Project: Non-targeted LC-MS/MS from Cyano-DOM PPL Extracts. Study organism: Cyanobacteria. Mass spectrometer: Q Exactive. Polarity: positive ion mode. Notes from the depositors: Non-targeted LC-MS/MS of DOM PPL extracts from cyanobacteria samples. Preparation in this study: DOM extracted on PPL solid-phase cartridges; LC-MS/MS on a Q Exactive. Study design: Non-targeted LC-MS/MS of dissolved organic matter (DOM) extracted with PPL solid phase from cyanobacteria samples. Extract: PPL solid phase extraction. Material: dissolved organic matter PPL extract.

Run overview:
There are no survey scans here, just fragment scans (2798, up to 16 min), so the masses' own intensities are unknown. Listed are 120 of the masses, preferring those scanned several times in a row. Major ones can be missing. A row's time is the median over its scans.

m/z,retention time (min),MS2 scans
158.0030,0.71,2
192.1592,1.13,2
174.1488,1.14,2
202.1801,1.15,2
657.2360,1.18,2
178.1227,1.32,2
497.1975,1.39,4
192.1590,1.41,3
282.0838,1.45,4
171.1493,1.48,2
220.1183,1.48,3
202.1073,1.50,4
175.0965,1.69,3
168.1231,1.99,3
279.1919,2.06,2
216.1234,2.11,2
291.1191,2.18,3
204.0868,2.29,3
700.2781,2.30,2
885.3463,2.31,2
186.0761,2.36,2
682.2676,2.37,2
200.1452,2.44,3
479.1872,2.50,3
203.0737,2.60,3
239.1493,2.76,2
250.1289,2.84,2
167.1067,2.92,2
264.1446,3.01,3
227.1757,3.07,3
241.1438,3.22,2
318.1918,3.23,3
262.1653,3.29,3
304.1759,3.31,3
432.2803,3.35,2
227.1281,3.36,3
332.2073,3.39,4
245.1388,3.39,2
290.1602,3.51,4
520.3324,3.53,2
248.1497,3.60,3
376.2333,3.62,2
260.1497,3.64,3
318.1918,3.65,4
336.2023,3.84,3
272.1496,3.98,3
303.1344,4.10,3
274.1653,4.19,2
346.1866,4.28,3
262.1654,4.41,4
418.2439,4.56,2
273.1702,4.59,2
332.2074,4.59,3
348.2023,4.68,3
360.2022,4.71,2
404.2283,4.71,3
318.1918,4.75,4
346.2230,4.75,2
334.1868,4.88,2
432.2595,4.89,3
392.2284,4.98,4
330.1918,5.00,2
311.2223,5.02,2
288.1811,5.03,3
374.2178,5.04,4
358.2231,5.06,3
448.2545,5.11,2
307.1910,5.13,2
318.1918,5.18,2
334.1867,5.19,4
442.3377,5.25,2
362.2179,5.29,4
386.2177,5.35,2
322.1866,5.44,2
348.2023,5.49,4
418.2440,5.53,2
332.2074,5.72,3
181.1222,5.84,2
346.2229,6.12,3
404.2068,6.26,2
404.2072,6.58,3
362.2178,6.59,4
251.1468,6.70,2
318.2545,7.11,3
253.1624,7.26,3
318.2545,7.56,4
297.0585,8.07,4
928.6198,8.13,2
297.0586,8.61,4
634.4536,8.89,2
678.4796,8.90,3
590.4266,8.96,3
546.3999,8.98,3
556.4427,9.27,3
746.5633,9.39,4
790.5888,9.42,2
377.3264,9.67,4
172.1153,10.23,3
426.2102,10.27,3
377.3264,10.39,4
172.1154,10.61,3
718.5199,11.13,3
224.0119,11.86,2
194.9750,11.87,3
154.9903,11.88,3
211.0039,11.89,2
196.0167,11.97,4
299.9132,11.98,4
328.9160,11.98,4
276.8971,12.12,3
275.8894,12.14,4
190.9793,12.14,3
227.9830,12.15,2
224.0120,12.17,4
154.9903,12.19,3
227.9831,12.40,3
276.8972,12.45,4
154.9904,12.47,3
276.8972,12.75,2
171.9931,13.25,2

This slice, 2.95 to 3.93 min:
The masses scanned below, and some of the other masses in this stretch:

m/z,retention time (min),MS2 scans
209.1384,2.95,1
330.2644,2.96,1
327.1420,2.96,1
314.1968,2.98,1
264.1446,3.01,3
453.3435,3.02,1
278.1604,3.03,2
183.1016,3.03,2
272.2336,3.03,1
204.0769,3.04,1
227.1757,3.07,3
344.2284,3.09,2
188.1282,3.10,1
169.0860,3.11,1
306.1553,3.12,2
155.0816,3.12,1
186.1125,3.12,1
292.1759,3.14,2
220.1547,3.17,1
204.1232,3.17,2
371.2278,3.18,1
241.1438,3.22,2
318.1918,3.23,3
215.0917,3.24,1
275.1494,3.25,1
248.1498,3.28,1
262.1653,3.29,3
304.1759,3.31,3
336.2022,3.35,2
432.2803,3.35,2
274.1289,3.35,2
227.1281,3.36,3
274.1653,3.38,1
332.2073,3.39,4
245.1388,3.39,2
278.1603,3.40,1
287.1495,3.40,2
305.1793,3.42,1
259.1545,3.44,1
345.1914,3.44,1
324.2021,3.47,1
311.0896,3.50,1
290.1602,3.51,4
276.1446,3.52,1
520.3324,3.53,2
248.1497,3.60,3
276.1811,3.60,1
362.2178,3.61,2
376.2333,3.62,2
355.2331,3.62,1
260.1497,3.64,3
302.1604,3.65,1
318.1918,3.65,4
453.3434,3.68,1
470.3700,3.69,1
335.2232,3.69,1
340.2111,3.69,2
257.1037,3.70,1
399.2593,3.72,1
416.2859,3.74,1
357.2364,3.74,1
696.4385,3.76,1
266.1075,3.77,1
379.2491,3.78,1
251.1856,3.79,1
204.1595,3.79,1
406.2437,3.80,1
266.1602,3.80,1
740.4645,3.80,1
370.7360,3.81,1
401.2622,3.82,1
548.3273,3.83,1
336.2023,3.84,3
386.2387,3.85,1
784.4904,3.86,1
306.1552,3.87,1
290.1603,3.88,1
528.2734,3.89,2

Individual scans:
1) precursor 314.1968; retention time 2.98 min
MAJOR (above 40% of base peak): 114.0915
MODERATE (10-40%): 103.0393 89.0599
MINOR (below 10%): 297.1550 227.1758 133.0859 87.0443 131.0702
Candidate ion formulas, none certain: C16H28NO5+ 0.51. If C16H28NO5+: assigned ions: 133.0859 C6H13O3+, 131.0702 C6H11O3+, 114.0915 C6H12NO+, 103.0393 C4H7O3+, 89.0599 C4H9O2+, 87.0443 C4H7O2+.

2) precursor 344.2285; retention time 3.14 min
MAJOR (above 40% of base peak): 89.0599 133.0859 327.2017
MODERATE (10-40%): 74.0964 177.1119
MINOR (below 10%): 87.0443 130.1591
The ion is C14H34NO8+. Confidence 1.00.
Annotated peaks:
- m/z 327.2017 C14H31O8+ (NH3 lost)
- m/z 177.1119 C8H17O4+
- m/z 133.0859 C6H13O3+
- m/z 89.0599 C4H9O2+
- m/z 87.0443 C4H7O2+

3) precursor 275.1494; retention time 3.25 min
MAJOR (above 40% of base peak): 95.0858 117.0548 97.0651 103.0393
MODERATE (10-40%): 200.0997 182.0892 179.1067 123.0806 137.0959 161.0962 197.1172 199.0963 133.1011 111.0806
Likely formula C13H22O6 ([M+H]+, ion C13H23O6+). Confidence 0.94.
Annotated peaks:
- m/z 199.0963 C10H15O4+ (C3H8O2 lost)
- m/z 197.1172 C11H17O3+ (C2H6O3 lost)
- m/z 179.1067 C11H15O2+
- m/z 161.0962 C11H13O+
- m/z 137.0959 C9H13O+
- m/z 133.1011 C10H13+
- m/z 123.0806 C8H11O+
- m/z 117.0548 C5H9O3+
- m/z 111.0806 C7H11O+
- m/z 103.0393 C4H7O3+
- m/z 97.0651 C6H9O+
- m/z 95.0858 C7H11+

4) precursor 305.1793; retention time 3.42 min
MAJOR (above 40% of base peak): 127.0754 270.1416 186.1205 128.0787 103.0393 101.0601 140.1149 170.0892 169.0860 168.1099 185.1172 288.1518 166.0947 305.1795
The ion is C14H26NO6+. What was isolated is the M+1 isotope of that ion.

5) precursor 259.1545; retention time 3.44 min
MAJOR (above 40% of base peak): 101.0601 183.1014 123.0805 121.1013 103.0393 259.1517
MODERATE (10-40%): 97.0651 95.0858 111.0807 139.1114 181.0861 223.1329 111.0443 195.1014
Best ion formula, uncertain: C13H23O5+. Confidence 0.61.
Annotated peaks:
- m/z 259.1517 C13H23O5+ (precursor)
- m/z 223.1329 C13H19O3+ (2 H2O lost)
- m/z 195.1014 C11H15O3+
- m/z 183.1014 C10H15O3+ (C3H8O2 lost)
- m/z 181.0861 C10H13O3+
- m/z 139.1114 C9H15O+
- m/z 123.0805 C8H11O+
- m/z 121.1013 C9H13+
- m/z 111.0807 C7H11O+
- m/z 111.0443 C6H7O2+
- m/z 103.0393 C4H7O3+
- m/z 101.0601 C5H9O2+
- m/z 97.0651 C6H9O+
- m/z 95.0858 C7H11+

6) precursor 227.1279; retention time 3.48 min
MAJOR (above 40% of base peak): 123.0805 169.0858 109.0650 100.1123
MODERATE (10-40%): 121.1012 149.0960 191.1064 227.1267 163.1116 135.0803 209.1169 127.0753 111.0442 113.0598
Likely formula C12H18O4 ([M+H]+, ion C12H19O4+). Confidence 0.84.
Annotated peaks:
- m/z 227.1267 C12H19O4+ (precursor)
- m/z 209.1169 C12H17O3+ (H2O lost)
- m/z 191.1064 C12H15O2+ (2 H2O lost)
- m/z 169.0858 C9H13O3+ (C3H6O lost)
- m/z 163.1116 C11H15O+ (CH2O2 + H2O lost)
- m/z 149.0960 C10H13O+ (C2H6O3 lost)
- m/z 135.0803 C9H11O+ (C3H8O3 lost)
- m/z 127.0753 C7H11O2+
- m/z 123.0805 C8H11O+
- m/z 121.1012 C9H13+
- m/z 113.0598 C6H9O2+
- m/z 111.0442 C6H7O2+
- m/z 109.0650 C7H9O+

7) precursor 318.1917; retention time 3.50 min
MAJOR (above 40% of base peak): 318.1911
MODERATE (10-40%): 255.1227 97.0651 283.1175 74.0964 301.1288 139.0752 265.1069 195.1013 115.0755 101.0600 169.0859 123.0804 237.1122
The ion is C15H28NO6+. A better scan would help confirm this. Confidence 0.97.
Annotated peaks:
- m/z 318.1911 C15H28NO6+ (precursor)
- m/z 255.1227 C13H19O5+
- m/z 237.1122 C13H17O4+
- m/z 169.0859 C9H13O3+
- m/z 139.0752 C8H11O2+
- m/z 123.0804 C8H11O+
- m/z 115.0755 C6H11O2+
- m/z 101.0600 C5H9O2+
- m/z 97.0651 C6H9O+

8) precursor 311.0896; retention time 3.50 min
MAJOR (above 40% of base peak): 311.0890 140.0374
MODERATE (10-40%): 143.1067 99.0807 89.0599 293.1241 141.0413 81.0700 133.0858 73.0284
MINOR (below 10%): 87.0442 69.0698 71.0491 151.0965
Best ion formula, uncertain: C16H16NaO5+. A better scan would help confirm this.

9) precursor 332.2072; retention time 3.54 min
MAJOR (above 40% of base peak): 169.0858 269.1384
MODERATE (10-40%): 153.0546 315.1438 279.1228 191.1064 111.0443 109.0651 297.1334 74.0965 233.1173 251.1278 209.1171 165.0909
By mass alone: 111.0443 C6H7O2+, 109.0651 C7H9O+, 74.0965 C4H12N+.

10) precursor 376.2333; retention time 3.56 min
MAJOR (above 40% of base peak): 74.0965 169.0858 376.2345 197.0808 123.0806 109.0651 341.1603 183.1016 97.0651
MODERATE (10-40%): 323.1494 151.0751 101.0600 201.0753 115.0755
Best ion formula, uncertain: C18H34NO7+. Confidence 0.76.
Annotated peaks:
- m/z 376.2345 C18H34NO7+ (precursor)
- m/z 201.0753 C9H13O5+
- m/z 197.0808 C10H13O4+
- m/z 183.1016 C10H15O3+
- m/z 169.0858 C9H13O3+
- m/z 151.0751 C9H11O2+
- m/z 123.0806 C8H11O+
- m/z 115.0755 C6H11O2+
- m/z 109.0651 C7H9O+
- m/z 101.0600 C5H9O2+
- m/z 97.0651 C6H9O+

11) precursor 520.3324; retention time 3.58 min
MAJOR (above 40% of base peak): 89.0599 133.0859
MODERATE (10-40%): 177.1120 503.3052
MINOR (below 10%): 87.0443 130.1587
The ion is C22H50NO12+. Confidence 0.98.
Annotated peaks:
- m/z 503.3052 C22H47O12+ (NH3 lost)
- m/z 177.1120 C8H17O4+
- m/z 133.0859 C6H13O3+
- m/z 89.0599 C4H9O2+
- m/z 87.0443 C4H7O2+

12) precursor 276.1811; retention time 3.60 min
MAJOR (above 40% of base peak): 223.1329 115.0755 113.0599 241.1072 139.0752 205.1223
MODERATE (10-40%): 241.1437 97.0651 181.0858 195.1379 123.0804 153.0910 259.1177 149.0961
Likely formula C13H22O5 ([M+NH4]+, ion C13H26NO5+). Confidence 0.87.
Annotated peaks:
- m/z 241.1437 C13H21O4+ (H2O + NH3 lost)
- m/z 223.1329 C13H19O3+ (2 H2O + NH3 lost)
- m/z 205.1223 C13H17O2+
- m/z 195.1379 C12H19O2+
- m/z 181.0858 C10H13O3+
- m/z 149.0961 C10H13O+
- m/z 139.0752 C8H11O2+
- m/z 123.0804 C8H11O+
- m/z 115.0755 C6H11O2+
- m/z 113.0599 C6H9O2+
- m/z 97.0651 C6H9O+

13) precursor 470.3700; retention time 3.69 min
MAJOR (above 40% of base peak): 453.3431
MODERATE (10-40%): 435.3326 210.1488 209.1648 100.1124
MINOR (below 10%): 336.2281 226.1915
[M+NH4]+ of C24H44N4O4; best candidate, uncertain: O=C1CCCCC(=O)NCCCCCCNC(=O)CCCCC(=O)NCCCCCCN1. Confidence 0.68.
Possible structures for C24H44N4O4 [M+NH4]+ (probability):
- O=C1CCCCC(=O)NCCCCCCNC(=O)CCCCC(=O)NCCCCCCN1 0.68
- not listed 0.32
Annotated peaks:
- m/z 453.3431 C24H45N4O4+ (NH3 lost)
- m/z 435.3326 C24H43N4O3+ (H2O + NH3 lost)
- m/z 226.1915 C12H24N3O+
- m/z 210.1488 C12H20NO2+
- m/z 209.1648 C12H21N2O+
- m/z 100.1124 C6H14N+

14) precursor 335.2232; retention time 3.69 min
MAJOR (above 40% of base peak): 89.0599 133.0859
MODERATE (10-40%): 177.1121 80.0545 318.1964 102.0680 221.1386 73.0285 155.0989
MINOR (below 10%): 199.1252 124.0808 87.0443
Likely formula C20H30O4 ([M+H]+, ion C20H31O4+). Confidence 0.76.
Possible structures for C20H30O4 [M+H]+ (probability):
- Prostaglandin J2, CCCCCC(O)C=CC1C(=O)C=CC1CC=CCCCC(=O)O 0.27
- not listed 0.73
Annotated peaks:
- m/z 87.0443 C4H7O2+
- m/z 73.0285 C3H5O2+

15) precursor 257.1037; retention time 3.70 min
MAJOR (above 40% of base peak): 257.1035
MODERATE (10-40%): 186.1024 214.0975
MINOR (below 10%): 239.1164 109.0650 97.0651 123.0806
Tentatively Lumiflavin, Cc1cc2nc3c(O)nc(=O)nc-3n(C)c2cc1C or a related isomer (C13H12N4O2, [M+H]+). Confidence 0.52.
Possible structures for C13H12N4O2 [M+H]+ (probability):
- Lumiflavin, Cc1cc2nc3c(O)nc(=O)nc-3n(C)c2cc1C 0.42
- not listed 0.58
Annotated peaks:
- m/z 257.1035 C13H13N4O2+ (precursor)
- m/z 214.0975 C12H12N3O+ (HNCO lost)
- m/z 186.1024 C11H12N3+ (C2HNO2 lost)
- m/z 109.0650 C7H9O+
- m/z 97.0651 C6H9O+

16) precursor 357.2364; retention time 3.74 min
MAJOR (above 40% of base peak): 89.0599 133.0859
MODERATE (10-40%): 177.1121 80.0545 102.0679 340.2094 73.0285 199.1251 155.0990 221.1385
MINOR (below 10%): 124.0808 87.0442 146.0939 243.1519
Mass differences fit NH3 to 340.2094. By mass alone: 89.0599 C4H9O2+, 87.0442 C4H7O2+, 73.0285 C3H5O2+.

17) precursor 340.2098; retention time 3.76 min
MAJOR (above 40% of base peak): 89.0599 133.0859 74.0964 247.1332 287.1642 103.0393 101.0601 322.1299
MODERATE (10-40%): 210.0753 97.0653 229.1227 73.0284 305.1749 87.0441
By mass alone: 103.0393 C4H7O3+, 101.0601 C5H9O2+, 97.0653 C6H9O+, 89.0599 C4H9O2+, 87.0441 C4H7O2+, 74.0964 C4H12N+, 73.0284 C3H5O2+.

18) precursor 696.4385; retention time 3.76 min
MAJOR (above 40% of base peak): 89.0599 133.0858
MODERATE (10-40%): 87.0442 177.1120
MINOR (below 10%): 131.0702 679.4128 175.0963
Likely HO-PEG15-OH, OCCOCCOCCOCCOCCOCCOCCOCCOCCOCCOCCOCCOCCOCCOCCO (C30H62O16, [M+NH4]+). Confidence 0.89.
Possible structures for C30H62O16 [M+NH4]+ (probability):
- HO-PEG15-OH, OCCOCCOCCOCCOCCOCCOCCOCCOCCOCCOCCOCCOCCOCCOCCO 0.89
- not listed 0.11
Annotated peaks:
- m/z 679.4128 C30H63O16+ (NH3 lost)
- m/z 177.1120 C8H17O4+ (piece *CCOCCOCCOCCO)
- m/z 175.0963 C8H15O4+
- m/z 133.0858 C6H13O3+ (piece *CCOCCOCCO)
- m/z 131.0702 C6H11O3+
- m/z 89.0599 C4H9O2+ (piece *CCOCCO)
- m/z 87.0442 C4H7O2+

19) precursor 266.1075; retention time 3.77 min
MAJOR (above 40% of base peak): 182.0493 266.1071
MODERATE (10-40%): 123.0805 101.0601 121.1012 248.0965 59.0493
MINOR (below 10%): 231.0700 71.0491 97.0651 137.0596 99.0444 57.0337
Likely CSc1nc(NCC=C(C)CO)c2[nH]cnc2n1 (C11H15N5OS, [M+H]+). Confidence 0.73.
Possible structures for C11H15N5OS [M+H]+ (probability):
- CSc1nc(NCC=C(C)CO)c2[nH]cnc2n1 0.73
- CSc1nc(NC(O)C=C(C)C)c2[nH]cnc2n1 0.03
- not listed 0.24
Annotated peaks:
- m/z 266.1071 C11H16N5OS+ (precursor)
- m/z 248.0965 C11H14N5S+ (H2O lost)
- m/z 231.0700 C11H11N4S+ (H2O + NH3 lost)
- m/z 182.0493 C6H8N5S+ (piece *Nc1nc(SC)nc2nc[nH]c12)
- m/z 123.0805 C8H11O+
- m/z 97.0651 C6H9O+
- m/z 71.0491 C4H7O+ (piece *C=C(C)CO)
- m/z 59.0493 C3H7O+
- m/z 57.0337 C3H5O+

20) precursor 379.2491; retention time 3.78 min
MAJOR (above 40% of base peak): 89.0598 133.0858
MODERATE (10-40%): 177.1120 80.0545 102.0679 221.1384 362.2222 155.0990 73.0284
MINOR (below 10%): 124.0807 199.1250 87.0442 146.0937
Best ion formula, uncertain: C22H35O5+. Confidence 0.74.
Annotated peaks:
- m/z 87.0442 C4H7O2+
- m/z 73.0284 C3H5O2+

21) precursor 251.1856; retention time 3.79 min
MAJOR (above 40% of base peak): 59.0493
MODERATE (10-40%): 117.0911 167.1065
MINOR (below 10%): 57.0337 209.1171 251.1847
[M+H]+ of C12H26O5; best candidate, uncertain: Tetrapropylene glycol, CC(O)COC(C)COC(C)COC(C)CO. Confidence 0.50.
Possible structures for C12H26O5 [M+H]+ (probability):
- Tetrapropylene glycol, CC(O)COC(C)COC(C)COC(C)CO 0.50
- CC(O)COCC(C)OC(C)COCC(C)O 0.07
- 1-[2-[2-(2-hydroxypropoxy)propoxy]propoxy]propan-2-ol, CC(O)COCC(C)OCC(C)OCC(C)O 0.06
- 3-[3-[3-(3-hydroxypropoxy)propoxy]propoxy]propan-1-ol, OCCCOCCCOCCCOCCCO 0.04
- not listed 0.33
Annotated peaks:
- m/z 251.1847 C12H27O5+ (precursor)
- m/z 167.1065 C10H15O2+
- m/z 117.0911 C6H13O2+
- m/z 59.0493 C3H7O+
- m/z 57.0337 C3H5O+

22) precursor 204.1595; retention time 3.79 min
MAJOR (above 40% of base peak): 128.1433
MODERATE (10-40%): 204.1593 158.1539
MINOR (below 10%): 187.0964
[M+H]+ of C10H21NO3; best candidate, uncertain: 3-amino-2-hydroxydecanoic acid, CCCCCCCC(N)C(O)C(=O)O. Confidence 0.64.
Possible structures for C10H21NO3 [M+H]+ (probability):
- 3-amino-2-hydroxydecanoic acid, CCCCCCCC(N)C(O)C(=O)O 0.64
- not listed 0.36
Annotated peaks:
- m/z 204.1593 C10H22NO3+ (precursor)
- m/z 158.1539 C9H20NO+ (CH2O2 lost)
- m/z 128.1433 C8H18N+ (C2H4O3 lost)

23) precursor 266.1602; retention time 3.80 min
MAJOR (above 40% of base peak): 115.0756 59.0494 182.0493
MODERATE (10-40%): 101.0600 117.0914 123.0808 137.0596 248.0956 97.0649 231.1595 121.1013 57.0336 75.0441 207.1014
Likely formula C11H20O6 ([M+NH4]+, ion C11H24NO6+). Confidence 0.80.
Annotated peaks:
- m/z 137.0596 C8H9O2+
- m/z 123.0808 C8H11O+
- m/z 121.1013 C9H13+
- m/z 117.0914 C6H13O2+
- m/z 115.0756 C6H11O2+
- m/z 101.0600 C5H9O2+
- m/z 97.0649 C6H9O+
- m/z 75.0441 C3H7O2+
- m/z 59.0494 C3H7O+
- m/z 57.0336 C3H5O+

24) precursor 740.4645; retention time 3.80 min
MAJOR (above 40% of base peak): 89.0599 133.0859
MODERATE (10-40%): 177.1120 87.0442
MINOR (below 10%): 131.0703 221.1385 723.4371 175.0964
Likely HO-PEG16-OH, OCCOCCOCCOCCOCCOCCOCCOCCOCCOCCOCCOCCOCCOCCOCCOCCO (C32H66O17, [M+NH4]+). Confidence 0.83.
Possible structures for C32H66O17 [M+NH4]+ (probability):
- HO-PEG16-OH, OCCOCCOCCOCCOCCOCCOCCOCCOCCOCCOCCOCCOCCOCCOCCOCCO 0.83
- not listed 0.17
Annotated peaks:
- m/z 723.4371 C32H67O17+ (NH3 lost)
- m/z 221.1385 C10H21O5+ (piece *CCOCCOCCOCCOCCO)
- m/z 177.1120 C8H17O4+ (piece *CCOCCOCCOCCO)
- m/z 175.0964 C8H15O4+
- m/z 133.0859 C6H13O3+ (piece *CCOCCOCCO)
- m/z 131.0703 C6H11O3+
- m/z 89.0599 C4H9O2+ (piece *CCOCCO)
- m/z 87.0442 C4H7O2+

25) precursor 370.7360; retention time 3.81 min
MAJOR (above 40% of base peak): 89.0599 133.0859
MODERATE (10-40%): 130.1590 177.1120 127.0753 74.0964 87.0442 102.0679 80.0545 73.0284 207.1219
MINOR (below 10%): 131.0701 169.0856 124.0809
By mass alone: 130.1590 C8H20N+, 89.0599 C4H9O2+, 87.0442 C4H7O2+, 74.0964 C4H12N+, 73.0284 C3H5O2+.

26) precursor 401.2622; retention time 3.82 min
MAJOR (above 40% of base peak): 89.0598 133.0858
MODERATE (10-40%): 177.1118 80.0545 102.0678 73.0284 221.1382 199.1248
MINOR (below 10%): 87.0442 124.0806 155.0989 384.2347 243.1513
By mass alone: 89.0598 C4H9O2+, 87.0442 C4H7O2+, 73.0284 C3H5O2+.

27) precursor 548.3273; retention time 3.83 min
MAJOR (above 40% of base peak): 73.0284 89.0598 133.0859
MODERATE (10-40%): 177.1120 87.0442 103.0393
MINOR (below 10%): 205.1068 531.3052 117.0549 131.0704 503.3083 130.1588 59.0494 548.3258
Likely formula C23H46O13 ([M+NH4]+, ion C23H50NO13+). Confidence 0.87.
Possible structures for C23H46O13 [M+NH4]+ (probability):
- O=COCCOCCOCCOCCOCCOCCOCCOCCOCCOCCOCCO (in silico) 0.20
- not listed 0.80
Annotated peaks:
- m/z 548.3258 C23H50NO13+ (precursor)
- m/z 503.3083 C22H47O12+ (CH3NO lost)
- m/z 205.1068 C9H17O5+
- m/z 177.1120 C8H17O4+
- m/z 133.0859 C6H13O3+
- m/z 131.0704 C6H11O3+
- m/z 117.0549 C5H9O3+
- m/z 103.0393 C4H7O3+
- m/z 89.0598 C4H9O2+
- m/z 87.0442 C4H7O2+
- m/z 73.0284 C3H5O2+
- m/z 59.0494 C3H7O+

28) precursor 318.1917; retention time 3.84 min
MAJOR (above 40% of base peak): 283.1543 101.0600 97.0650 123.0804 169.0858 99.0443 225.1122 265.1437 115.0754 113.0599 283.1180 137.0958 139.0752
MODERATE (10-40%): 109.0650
Best ion formula, uncertain: C15H28NO6+. Confidence 0.54.
Annotated peaks:
- m/z 283.1543 C15H23O5+ (H2O + NH3 lost)
- m/z 265.1437 C15H21O4+ (2 H2O + NH3 lost)
- m/z 225.1122 C12H17O4+
- m/z 169.0858 C9H13O3+
- m/z 139.0752 C8H11O2+
- m/z 137.0958 C9H13O+
- m/z 123.0804 C8H11O+
- m/z 115.0754 C6H11O2+
- m/z 113.0599 C6H9O2+
- m/z 109.0650 C7H9O+
- m/z 101.0600 C5H9O2+
- m/z 99.0443 C5H7O2+
- m/z 97.0650 C6H9O+

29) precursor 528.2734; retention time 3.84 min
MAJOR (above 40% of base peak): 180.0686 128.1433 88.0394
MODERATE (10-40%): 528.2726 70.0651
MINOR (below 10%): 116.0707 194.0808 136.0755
Best ion formula, uncertain: C25H42N3O7S+. Confidence 0.89.
Annotated peaks:
- m/z 528.2726 C25H42N3O7S+ (precursor)
- m/z 194.0808 C10H12NO3+
- m/z 180.0686 C6H14NO3S+
- m/z 136.0755 C8H10NO+
- m/z 128.1433 C8H18N+
- m/z 116.0707 C5H10NO2+
- m/z 88.0394 C3H6NO2+
- m/z 70.0651 C4H8N+

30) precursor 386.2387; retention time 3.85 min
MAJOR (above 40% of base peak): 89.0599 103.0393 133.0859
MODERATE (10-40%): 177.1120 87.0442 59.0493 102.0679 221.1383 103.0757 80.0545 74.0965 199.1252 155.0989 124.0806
Likely formula C16H32O9 ([M+NH4]+, ion C16H36NO9+). Confidence 0.80.
Possible structures for C16H32O9 [M+NH4]+ (probability):
- CCOC(=O)COCCOCCOCCOCCOCCOCCO 0.10
- not listed 0.90
Annotated peaks:
- m/z 221.1383 C10H21O5+
- m/z 177.1120 C8H17O4+
- m/z 133.0859 C6H13O3+
- m/z 103.0757 C5H11O2+
- m/z 103.0393 C4H7O3+
- m/z 89.0599 C4H9O2+
- m/z 87.0442 C4H7O2+
- m/z 59.0493 C3H7O+

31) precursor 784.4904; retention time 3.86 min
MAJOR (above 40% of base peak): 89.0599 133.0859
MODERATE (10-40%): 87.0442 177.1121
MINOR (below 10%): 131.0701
Likely HO-PEG17-OH, OCCOCCOCCOCCOCCOCCOCCOCCOCCOCCOCCOCCOCCOCCOCCOCCOCCO (C34H70O18, [M+NH4]+). Confidence 0.87. Likely class: Organooxygen compounds.
Possible structures for C34H70O18 [M+NH4]+ (probability):
- HO-PEG17-OH, OCCOCCOCCOCCOCCOCCOCCOCCOCCOCCOCCOCCOCCOCCOCCOCCOCCO 0.87
- not listed 0.13
Annotated peaks:
- m/z 177.1121 C8H17O4+ (piece *CCOCCOCCOCCO)
- m/z 133.0859 C6H13O3+ (piece *CCOCCOCCO)
- m/z 131.0701 C6H11O3+
- m/z 89.0599 C4H9O2+ (piece *CCOCCO)
- m/z 87.0442 C4H7O2+

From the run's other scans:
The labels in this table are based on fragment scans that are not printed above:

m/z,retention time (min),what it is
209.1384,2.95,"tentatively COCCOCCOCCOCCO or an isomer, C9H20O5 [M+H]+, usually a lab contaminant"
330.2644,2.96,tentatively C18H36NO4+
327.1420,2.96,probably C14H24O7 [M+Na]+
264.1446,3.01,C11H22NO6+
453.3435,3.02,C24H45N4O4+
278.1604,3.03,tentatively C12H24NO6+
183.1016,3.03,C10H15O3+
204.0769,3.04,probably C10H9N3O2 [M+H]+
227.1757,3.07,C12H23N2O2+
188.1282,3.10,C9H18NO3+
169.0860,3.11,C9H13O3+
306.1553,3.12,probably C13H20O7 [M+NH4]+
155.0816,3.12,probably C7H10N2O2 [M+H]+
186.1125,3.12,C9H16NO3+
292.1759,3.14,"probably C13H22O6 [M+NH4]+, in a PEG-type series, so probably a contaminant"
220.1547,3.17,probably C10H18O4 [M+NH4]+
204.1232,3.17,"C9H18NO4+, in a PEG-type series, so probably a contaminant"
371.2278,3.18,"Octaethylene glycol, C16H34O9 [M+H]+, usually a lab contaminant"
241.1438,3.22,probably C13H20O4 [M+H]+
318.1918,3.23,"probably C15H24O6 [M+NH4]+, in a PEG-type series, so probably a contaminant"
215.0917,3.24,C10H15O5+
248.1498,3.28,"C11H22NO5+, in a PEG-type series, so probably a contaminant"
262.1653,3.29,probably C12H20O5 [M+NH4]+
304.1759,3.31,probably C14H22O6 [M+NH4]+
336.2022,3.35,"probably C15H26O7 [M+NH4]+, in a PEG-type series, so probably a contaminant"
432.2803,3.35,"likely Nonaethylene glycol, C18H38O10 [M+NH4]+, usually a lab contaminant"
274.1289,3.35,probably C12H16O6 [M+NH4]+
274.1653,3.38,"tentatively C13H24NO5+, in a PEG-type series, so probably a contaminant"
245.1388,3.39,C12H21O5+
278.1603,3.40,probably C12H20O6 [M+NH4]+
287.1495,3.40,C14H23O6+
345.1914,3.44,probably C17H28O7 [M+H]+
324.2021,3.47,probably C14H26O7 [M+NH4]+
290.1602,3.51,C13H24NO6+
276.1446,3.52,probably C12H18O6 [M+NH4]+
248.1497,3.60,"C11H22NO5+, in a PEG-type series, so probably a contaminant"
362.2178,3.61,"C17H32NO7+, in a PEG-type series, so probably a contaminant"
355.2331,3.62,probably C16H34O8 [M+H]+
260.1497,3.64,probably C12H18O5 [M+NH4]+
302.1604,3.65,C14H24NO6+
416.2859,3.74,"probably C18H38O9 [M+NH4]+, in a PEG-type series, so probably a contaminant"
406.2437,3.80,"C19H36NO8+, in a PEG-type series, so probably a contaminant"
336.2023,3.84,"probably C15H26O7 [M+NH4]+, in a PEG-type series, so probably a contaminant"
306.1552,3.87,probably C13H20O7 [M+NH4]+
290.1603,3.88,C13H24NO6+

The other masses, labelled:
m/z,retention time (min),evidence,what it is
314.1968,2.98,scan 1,no label
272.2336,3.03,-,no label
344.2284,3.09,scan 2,"C14H34NO8+, in a PEG-type series, so probably a contaminant"
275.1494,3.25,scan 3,probably C13H22O6 [M+H]+
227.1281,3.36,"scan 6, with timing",probably [M+H-H2O]+ of the molecule that gives 262.1653 (C12H20O5)
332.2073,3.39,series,"likely a PEG-type polymer or detergent, in a series with steps of C2H4O"
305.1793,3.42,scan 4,perhaps an isotope peak of C14H26NO6+
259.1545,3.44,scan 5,tentatively C13H23O5+
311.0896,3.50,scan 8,tentatively C16H16NaO5+
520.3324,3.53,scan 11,"C22H50NO12+, in a PEG-type series, so probably a contaminant"
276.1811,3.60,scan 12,probably C13H22O5 [M+NH4]+
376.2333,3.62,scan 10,"tentatively C18H34NO7+, in a PEG-type series, so probably a contaminant"
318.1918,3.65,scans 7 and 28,"probably C15H28NO6+, in a PEG-type series, so probably a contaminant"
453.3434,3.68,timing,"probably [M+H]+ of the molecule that gives 470.3700 (tentatively O=C1CCCCC(=O)NCCCCCCNC(=O)CCCCC(=O)NCCCCCCN1), usually a lab contaminant"
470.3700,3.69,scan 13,"tentatively O=C1CCCCC(=O)NCCCCCCNC(=O)CCCCC(=O)NCCCCCCN1, C24H44N4O4 [M+NH4]+, usually a lab contaminant"
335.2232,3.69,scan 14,"probably C20H30O4 [M+H]+, in a PEG-type series, so probably a contaminant"
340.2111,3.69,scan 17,no label
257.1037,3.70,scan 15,"tentatively Lumiflavin or an isomer, C13H12N4O2 [M+H]+"
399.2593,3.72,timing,"probably [M+H]+ of the molecule that gives 416.2859 (C18H38O9), in a PEG-type series, so probably a contaminant"
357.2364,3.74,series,"likely a PEG-type polymer or detergent, in a series with steps of C2H4O"
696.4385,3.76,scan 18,"likely HO-PEG15-OH, C30H62O16 [M+NH4]+, usually a lab contaminant"
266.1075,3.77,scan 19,"likely CSc1nc(NCC=C(C)CO)c2[nH]cnc2n1, C11H15N5OS [M+H]+"
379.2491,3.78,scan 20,"tentatively C22H35O5+, in a PEG-type series, so probably a contaminant"
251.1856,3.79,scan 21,"tentatively Tetrapropylene glycol, C12H26O5 [M+H]+, usually a lab contaminant"
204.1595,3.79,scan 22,"tentatively 3-amino-2-hydroxydecanoic acid, C10H21NO3 [M+H]+"
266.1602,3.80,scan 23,probably C11H20O6 [M+NH4]+
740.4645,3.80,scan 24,"likely HO-PEG16-OH, C32H66O17 [M+NH4]+, usually a lab contaminant"
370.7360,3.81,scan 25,no label
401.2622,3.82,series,"likely a PEG-type polymer or detergent, in a series with steps of C2H4O"
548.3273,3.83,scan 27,probably C23H46O13 [M+NH4]+
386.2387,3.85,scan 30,"probably C16H32O9 [M+NH4]+, in a PEG-type series, so probably a contaminant"
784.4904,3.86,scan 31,"likely HO-PEG17-OH, C34H70O18 [M+NH4]+, usually a lab contaminant"
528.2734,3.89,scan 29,tentatively C25H42N3O7S+

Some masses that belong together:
- At 3.29 min, 2 masses probably come from one molecule, C12H20O5: 262.1653 [M+NH4]+ and 227.1281 [M+H-H2O]+.
- At 3.69 min, 2 masses probably come from one molecule, tentatively O=C1CCCCC(=O)NCCCCCCNC(=O)CCCCC(=O)NCCCCCCN1 (C24H44N4O4), usually a lab contaminant: 470.3700 [M+NH4]+ and 453.3434 [M+H]+.
- At 3.74 min, 2 masses probably come from one molecule, C18H38O9, in a PEG-type series, so probably a contaminant: 416.2859 [M+NH4]+ and 399.2593 [M+H]+.